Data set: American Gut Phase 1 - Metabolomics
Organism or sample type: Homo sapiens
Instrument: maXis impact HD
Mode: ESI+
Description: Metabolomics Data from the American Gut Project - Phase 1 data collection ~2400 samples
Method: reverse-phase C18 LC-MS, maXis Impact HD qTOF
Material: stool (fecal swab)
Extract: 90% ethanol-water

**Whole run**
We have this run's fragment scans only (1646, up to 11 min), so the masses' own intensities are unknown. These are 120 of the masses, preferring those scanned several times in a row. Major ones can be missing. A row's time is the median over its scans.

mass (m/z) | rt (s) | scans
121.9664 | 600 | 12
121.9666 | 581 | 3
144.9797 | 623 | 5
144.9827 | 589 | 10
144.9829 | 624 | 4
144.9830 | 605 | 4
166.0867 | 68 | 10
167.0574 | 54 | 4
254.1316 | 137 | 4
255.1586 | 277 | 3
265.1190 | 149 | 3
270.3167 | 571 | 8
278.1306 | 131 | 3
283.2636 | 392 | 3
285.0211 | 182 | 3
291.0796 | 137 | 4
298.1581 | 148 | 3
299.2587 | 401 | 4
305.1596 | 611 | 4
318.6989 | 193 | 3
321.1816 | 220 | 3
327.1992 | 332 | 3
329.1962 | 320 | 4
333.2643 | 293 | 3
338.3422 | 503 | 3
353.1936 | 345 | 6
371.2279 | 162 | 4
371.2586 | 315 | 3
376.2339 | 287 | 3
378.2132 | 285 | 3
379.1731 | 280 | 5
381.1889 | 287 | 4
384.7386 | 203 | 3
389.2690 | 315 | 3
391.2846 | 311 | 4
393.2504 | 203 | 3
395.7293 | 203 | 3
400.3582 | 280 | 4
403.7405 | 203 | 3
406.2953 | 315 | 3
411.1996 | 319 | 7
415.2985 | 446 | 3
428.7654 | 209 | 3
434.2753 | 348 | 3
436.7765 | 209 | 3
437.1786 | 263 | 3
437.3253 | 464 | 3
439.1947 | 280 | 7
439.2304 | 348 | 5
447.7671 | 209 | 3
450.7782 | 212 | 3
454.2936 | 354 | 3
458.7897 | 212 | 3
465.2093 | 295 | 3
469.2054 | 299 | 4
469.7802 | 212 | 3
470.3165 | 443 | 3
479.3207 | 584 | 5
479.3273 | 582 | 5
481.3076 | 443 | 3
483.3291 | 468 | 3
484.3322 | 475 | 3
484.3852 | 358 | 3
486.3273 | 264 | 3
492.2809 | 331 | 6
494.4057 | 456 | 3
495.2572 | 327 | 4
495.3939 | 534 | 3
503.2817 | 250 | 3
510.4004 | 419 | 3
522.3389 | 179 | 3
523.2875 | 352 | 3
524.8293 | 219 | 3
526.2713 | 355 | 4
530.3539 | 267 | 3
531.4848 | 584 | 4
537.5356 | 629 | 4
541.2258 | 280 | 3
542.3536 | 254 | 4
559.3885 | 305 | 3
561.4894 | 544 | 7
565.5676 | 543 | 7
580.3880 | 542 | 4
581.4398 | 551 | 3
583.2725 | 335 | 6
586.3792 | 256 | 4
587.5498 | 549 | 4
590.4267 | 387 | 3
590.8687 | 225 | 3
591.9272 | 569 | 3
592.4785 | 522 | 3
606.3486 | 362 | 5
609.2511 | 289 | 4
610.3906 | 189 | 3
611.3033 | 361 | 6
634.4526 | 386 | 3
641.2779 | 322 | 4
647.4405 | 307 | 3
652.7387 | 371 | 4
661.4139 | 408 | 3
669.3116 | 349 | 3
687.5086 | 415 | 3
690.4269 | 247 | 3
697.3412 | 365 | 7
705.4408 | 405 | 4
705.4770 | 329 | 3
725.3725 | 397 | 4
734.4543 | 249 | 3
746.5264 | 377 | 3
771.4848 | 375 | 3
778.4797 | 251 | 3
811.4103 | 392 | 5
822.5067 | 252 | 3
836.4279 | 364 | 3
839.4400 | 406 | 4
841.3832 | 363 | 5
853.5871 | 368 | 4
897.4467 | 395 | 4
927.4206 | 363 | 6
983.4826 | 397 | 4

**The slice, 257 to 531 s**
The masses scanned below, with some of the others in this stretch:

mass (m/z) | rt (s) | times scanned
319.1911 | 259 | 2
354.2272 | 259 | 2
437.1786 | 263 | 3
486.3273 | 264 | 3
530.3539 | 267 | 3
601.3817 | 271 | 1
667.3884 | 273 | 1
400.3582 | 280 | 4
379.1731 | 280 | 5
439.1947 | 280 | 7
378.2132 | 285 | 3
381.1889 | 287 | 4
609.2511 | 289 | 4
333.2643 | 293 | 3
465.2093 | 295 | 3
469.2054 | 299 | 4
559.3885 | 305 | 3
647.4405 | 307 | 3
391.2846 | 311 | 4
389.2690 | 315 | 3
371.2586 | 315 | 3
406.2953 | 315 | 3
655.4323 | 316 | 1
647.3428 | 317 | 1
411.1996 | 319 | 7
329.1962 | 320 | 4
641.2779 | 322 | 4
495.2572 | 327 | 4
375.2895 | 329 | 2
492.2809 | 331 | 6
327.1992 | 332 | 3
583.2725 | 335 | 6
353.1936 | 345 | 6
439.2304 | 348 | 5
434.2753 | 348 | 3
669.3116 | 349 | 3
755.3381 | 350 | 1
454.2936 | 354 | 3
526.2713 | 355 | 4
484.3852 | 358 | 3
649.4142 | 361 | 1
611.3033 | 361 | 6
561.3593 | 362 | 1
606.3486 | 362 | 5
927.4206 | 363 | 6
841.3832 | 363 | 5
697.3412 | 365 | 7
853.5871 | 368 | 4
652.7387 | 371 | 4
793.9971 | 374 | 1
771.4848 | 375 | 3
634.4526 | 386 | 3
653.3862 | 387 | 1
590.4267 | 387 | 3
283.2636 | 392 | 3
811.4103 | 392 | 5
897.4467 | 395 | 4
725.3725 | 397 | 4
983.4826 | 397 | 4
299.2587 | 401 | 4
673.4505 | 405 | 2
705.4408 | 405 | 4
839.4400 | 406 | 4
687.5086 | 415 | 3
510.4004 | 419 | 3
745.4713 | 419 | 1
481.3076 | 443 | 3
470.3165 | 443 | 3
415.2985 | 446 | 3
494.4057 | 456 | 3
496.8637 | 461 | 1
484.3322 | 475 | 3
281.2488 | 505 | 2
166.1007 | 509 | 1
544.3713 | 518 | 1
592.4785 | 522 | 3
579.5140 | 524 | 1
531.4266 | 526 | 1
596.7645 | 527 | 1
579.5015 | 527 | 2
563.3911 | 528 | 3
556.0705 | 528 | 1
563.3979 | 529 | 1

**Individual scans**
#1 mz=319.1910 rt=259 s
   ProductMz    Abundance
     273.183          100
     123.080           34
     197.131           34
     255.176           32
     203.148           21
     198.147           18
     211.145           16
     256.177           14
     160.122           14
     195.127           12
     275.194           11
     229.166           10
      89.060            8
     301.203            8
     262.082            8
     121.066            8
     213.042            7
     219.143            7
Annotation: Ion formula C19H27O4+; adduct and structure open.

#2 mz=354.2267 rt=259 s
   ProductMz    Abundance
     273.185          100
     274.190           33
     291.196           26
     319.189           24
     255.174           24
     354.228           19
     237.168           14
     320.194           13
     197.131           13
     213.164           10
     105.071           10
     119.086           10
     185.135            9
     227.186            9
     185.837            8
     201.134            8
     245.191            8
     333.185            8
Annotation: Likely formula C19H28O5 ([M+NH4]+, ion C19H32NO5+).

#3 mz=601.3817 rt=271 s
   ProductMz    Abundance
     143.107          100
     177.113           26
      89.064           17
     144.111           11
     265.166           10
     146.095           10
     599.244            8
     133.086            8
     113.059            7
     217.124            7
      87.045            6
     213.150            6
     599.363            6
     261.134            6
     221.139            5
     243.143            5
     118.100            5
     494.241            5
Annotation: Tentative composition C28H57O13+. A better scan would help confirm this.

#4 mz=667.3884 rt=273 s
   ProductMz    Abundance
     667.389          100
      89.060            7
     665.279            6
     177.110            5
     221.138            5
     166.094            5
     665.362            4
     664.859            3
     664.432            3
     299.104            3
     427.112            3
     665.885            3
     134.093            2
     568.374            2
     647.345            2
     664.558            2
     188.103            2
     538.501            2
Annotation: Ion formula C30H60NaO14+; adduct and structure open. Another ion of the same compound would help confirm this.

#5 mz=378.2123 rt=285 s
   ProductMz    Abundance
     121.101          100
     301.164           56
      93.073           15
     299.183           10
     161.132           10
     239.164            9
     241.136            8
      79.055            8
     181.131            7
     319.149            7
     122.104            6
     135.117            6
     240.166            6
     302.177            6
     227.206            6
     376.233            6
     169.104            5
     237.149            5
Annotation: Likely formula C17H28O8 ([M+NH4]+, ion C17H32NO8+). Likely class: Carboxylic acids and derivatives.
Ranked candidates for C17H28O8 [M+NH4]+:
- [5-acetyloxy-3,3-bis(2-acetyloxyethyl)pentyl] acetate, CC(=O)OCCC(CCOC(C)=O)(CCOC(C)=O)CCOC(C)=O: 0.14
- 4,6,8-triacetyloxynonan-2-yl acetate, CC(=O)OC(C)CC(CC(CC(C)OC(C)=O)OC(C)=O)OC(C)=O: 0.11
- [(2R,3R,4R,5S)-3,4,5-triacetyloxynonan-2-yl] acetate, CCCCC(OC(C)=O)C(OC(C)=O)C(OC(C)=O)C(C)OC(C)=O: 0.06
- CC(=O)OCC(CCCCCC(COC(C)=O)OC(C)=O)OC(C)=O (in silico): 0.03
- something else: 0.66

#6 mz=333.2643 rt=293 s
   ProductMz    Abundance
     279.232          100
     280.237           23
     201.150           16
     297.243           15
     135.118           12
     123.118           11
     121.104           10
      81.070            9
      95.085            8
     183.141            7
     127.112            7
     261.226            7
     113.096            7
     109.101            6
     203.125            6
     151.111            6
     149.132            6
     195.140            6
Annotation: Likely formula C18H36O5 ([M+H]+, ion C18H37O5+). Likely class: Fatty Acyls.
Ranked candidates for C18H36O5 [M+H]+:
- 10,11,12-trihydroxyoctadecanoic acid, CCCCCCC(O)C(O)C(O)CCCCCCCCC(=O)O: 0.09
- 9,11,12-trihydroxyoctadecanoic acid, CCCCCCC(O)C(O)CC(O)CCCCCCCC(=O)O: 0.04
- 9,10,12-trihydroxyoctadecanoic acid, CCCCCCC(O)CC(O)C(O)CCCCCCCC(=O)O: 0.04
- Isophloionolic acid, O=C(O)CCCCCCCC(O)C(O)CCCCCCCCO: 0.03
- something else: 0.80

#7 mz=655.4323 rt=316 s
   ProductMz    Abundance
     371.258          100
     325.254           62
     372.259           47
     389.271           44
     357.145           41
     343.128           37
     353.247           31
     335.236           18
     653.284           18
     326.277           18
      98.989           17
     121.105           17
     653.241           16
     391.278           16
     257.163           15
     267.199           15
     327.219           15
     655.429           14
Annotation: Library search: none. No confident formula.

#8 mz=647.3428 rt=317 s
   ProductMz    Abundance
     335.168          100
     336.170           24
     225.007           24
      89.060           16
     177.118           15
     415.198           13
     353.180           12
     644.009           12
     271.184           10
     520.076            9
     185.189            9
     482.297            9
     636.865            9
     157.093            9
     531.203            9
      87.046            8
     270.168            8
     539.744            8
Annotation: Tentative composition C35H51O11+.

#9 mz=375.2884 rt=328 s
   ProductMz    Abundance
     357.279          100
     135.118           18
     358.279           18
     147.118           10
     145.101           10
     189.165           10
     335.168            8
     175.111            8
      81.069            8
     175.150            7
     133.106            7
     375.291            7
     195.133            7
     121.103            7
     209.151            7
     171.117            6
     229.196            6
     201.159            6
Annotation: Ion formula C24H39O3+; adduct and structure open. Likely class: Steroids and steroid derivatives.

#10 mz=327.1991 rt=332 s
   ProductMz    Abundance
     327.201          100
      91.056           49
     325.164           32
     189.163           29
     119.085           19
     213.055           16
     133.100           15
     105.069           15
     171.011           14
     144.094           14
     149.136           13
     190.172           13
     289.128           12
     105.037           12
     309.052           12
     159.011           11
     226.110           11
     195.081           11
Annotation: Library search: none. No confident formula. Low-mass fragments fit 119.085 C9H11+, 105.069 C8H9+.

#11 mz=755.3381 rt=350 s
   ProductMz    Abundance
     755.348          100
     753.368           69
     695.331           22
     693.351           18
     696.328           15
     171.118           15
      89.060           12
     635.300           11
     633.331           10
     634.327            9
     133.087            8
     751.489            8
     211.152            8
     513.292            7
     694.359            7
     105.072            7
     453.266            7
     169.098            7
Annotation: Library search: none. No confident formula. Low-mass fragments fit 171.118 C13H15+, 89.060 C4H9O2+.

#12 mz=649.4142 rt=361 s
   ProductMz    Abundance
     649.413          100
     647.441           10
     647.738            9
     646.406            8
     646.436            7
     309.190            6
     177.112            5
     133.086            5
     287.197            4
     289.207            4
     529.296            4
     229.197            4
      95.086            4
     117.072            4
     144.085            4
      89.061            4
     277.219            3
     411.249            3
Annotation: Tentative composition C31H62NaO12+. Another ion of the same compound would help confirm this.

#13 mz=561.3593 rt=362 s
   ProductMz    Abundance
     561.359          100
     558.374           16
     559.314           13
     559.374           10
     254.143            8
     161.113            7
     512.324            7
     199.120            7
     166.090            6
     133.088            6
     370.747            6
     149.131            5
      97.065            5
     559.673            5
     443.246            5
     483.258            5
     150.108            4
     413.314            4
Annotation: Tentative composition C27H54NaO10+. Another ion of the same compound would help confirm this.

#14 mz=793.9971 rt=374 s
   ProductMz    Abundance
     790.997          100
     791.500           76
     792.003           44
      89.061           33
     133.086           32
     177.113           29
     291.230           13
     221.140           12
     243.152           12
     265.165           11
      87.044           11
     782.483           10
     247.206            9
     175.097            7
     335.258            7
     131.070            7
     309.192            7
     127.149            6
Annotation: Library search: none. No confident formula. Low-mass fragments fit 87.044 C4H7O2+.

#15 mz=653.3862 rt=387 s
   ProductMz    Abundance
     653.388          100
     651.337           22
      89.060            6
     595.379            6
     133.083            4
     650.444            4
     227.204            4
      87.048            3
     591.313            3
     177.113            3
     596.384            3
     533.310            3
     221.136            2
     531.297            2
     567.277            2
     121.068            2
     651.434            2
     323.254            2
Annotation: Tentative composition C33H58NaO11+. Another ion of the same compound would help confirm this.

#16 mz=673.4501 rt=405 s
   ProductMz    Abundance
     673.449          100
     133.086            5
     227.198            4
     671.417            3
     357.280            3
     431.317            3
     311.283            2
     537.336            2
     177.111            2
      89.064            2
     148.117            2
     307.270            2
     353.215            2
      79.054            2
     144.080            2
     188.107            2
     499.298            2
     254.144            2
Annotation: Tentative composition C36H65O11+. A better scan would help confirm this.

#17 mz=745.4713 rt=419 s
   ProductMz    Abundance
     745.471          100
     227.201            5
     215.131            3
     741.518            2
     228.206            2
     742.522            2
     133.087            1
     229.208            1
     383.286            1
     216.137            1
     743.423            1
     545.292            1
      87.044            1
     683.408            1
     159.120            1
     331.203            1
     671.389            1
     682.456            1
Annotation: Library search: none. No confident formula. Low-mass fragments fit 87.044 C4H7O2+.

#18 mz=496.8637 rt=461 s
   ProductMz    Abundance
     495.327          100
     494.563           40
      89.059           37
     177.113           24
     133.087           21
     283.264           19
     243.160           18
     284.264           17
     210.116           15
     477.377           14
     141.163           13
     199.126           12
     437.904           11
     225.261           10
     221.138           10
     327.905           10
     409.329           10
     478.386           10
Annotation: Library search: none. No confident formula. Low-mass fragments fit 141.163 C10H21+, 89.059 C4H9O2+.

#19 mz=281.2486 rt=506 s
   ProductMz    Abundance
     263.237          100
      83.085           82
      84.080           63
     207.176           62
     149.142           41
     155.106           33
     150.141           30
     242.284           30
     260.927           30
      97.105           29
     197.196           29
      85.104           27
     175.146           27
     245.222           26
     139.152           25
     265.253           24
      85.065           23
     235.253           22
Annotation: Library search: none. No confident formula. Precursor loses H2O to 263.237. Low-mass fragments fit 85.065 C5H9O+, 83.085 C6H11+.

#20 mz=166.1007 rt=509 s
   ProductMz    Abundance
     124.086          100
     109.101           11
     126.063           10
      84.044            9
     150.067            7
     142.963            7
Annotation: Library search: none. No confident formula. Low-mass fragments fit 109.101 C8H13+.

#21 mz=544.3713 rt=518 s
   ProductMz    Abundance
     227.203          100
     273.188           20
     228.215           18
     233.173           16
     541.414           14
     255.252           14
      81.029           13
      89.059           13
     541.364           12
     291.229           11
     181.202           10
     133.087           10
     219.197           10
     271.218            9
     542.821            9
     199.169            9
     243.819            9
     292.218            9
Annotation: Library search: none. No confident formula. Low-mass fragments fit 89.059 C4H9O2+.

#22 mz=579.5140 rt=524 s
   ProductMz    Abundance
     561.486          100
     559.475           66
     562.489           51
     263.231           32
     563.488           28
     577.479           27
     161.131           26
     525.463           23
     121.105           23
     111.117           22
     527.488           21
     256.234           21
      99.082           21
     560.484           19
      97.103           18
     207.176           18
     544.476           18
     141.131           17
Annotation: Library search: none. No confident formula. Precursor loses NH3 to 562.489, H2O + NH3 to 544.476. Low-mass fragments fit 111.117 C8H15+.

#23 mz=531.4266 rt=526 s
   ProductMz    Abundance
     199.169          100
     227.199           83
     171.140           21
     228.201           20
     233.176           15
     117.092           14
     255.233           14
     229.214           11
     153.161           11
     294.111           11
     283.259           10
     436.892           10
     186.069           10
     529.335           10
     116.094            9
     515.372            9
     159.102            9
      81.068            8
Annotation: Tentative composition C30H59O7+.

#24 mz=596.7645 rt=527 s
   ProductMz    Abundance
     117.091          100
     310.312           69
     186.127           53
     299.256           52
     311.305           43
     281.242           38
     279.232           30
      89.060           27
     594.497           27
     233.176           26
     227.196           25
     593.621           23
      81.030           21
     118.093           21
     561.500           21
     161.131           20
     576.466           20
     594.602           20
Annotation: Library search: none. No confident formula. Low-mass fragments fit 89.060 C4H9O2+.

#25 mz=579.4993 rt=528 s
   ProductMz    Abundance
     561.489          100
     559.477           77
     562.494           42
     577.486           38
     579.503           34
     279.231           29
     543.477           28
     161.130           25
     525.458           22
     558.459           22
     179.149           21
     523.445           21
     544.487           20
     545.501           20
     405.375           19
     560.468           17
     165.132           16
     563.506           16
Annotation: Tentative composition C36H67O5+.

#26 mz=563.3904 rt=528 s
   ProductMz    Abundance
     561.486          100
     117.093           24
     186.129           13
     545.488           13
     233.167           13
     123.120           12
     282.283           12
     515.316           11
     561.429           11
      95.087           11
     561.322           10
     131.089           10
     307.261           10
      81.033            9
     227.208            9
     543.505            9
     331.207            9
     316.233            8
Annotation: Tentative composition C33H55O7+. A better scan would help confirm this. Some main peaks are unassigned, so the spectrum may be mixed.

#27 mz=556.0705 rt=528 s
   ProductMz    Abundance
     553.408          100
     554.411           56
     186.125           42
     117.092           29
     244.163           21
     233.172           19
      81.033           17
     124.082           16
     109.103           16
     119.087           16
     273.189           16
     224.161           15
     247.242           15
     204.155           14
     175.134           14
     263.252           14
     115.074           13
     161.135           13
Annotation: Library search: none. No confident formula.

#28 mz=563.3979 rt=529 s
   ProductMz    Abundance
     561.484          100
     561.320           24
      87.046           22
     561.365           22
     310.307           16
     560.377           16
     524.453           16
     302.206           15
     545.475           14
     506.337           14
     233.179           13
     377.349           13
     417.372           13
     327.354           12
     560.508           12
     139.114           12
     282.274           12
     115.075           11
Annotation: Tentative composition C33H55O7+. A better scan would help confirm this. Some main peaks are unassigned, so the spectrum may be mixed.

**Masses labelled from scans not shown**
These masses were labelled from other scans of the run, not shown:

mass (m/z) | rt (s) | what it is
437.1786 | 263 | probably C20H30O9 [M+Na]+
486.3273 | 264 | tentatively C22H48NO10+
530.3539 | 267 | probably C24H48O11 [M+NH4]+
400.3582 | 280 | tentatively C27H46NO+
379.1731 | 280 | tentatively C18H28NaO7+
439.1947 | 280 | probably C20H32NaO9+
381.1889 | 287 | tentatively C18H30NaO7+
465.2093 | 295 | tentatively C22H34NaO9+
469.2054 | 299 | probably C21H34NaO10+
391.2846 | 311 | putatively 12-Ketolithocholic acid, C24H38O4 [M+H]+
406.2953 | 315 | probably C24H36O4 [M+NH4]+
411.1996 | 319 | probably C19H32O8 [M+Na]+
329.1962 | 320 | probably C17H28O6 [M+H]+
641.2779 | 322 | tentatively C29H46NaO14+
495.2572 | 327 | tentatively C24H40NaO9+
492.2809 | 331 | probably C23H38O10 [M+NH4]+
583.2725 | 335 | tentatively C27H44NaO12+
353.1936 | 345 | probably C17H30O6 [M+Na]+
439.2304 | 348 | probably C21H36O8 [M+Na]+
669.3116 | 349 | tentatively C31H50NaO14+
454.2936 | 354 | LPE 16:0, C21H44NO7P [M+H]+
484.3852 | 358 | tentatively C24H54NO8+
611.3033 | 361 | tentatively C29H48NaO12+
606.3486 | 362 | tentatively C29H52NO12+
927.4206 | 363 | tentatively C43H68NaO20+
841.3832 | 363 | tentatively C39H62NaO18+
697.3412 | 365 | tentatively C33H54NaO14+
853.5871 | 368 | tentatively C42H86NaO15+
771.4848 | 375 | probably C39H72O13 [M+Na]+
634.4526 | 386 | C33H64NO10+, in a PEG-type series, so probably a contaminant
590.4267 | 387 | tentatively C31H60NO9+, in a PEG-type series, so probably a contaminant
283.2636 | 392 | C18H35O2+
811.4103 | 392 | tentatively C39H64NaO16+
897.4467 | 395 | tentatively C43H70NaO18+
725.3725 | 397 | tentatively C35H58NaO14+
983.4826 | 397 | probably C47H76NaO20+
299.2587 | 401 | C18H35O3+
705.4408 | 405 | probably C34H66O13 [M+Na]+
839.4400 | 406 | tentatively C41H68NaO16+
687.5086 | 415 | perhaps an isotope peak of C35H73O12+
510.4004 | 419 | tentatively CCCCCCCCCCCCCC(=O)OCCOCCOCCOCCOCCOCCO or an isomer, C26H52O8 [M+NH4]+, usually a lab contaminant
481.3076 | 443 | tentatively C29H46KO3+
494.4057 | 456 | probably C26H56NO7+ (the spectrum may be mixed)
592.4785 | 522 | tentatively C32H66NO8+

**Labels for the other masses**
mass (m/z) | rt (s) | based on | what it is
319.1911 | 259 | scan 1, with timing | probably [M+H-H2O]+ of the molecule that gives 354.2272 (C19H28O5)
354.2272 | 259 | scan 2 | probably C19H28O5 [M+NH4]+
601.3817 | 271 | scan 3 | tentatively C28H57O13+, in a PEG-type series, so probably a contaminant
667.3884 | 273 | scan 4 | probably C30H60NaO14+
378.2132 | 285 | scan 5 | probably C17H28O8 [M+NH4]+
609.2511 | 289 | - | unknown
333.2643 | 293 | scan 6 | probably C18H36O5 [M+H]+
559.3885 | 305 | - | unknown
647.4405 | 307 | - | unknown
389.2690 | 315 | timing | probably [M+H]+ of the molecule that gives 406.2953 (C24H36O4)
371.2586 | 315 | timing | probably [M+H-H2O]+ of the molecule that gives 406.2953 (C24H36O4)
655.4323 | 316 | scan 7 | unknown
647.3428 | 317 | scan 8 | tentatively C35H51O11+
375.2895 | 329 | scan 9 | C24H39O3+
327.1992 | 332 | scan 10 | unknown
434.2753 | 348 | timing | probably [M+NH4]+ of the molecule that gives 439.2304 (C21H36O8)
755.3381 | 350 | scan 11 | unknown
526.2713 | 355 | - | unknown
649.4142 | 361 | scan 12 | tentatively C31H62NaO12+
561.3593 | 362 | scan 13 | tentatively C27H54NaO10+
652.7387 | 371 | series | probably a PEG-type polymer or detergent, one of a series 44.026 Da apart in neutral mass
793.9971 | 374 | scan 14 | unknown
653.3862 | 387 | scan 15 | tentatively C33H58NaO11+
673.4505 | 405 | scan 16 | tentatively C36H65O11+
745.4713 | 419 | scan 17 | unknown
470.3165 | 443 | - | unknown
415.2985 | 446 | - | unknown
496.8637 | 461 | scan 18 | unknown
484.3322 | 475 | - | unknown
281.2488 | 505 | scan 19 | unknown
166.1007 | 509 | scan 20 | unknown
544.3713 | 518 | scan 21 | unknown
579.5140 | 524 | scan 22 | unknown
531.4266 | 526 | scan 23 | tentatively C30H59O7+
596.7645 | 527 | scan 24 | unknown
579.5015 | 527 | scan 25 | tentatively C36H67O5+
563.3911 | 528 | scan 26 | tentatively C33H55O7+ (the spectrum may be mixed)
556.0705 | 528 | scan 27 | unknown
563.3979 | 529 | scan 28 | tentatively C33H55O7+ (the spectrum may be mixed)

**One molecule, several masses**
- At 259 s, 2 masses probably come from one molecule, C19H28O5: 354.2272 [M+NH4]+ and 319.1911 [M+H-H2O]+.
- At 315 s, 3 masses probably come from one molecule, C24H36O4: 406.2953 [M+NH4]+, 389.2690 [M+H]+ and 371.2586 [M+H-H2O]+.
- At 348 s, 2 masses probably come from one molecule, C21H36O8: 439.2304 [M+Na]+ and 434.2753 [M+NH4]+.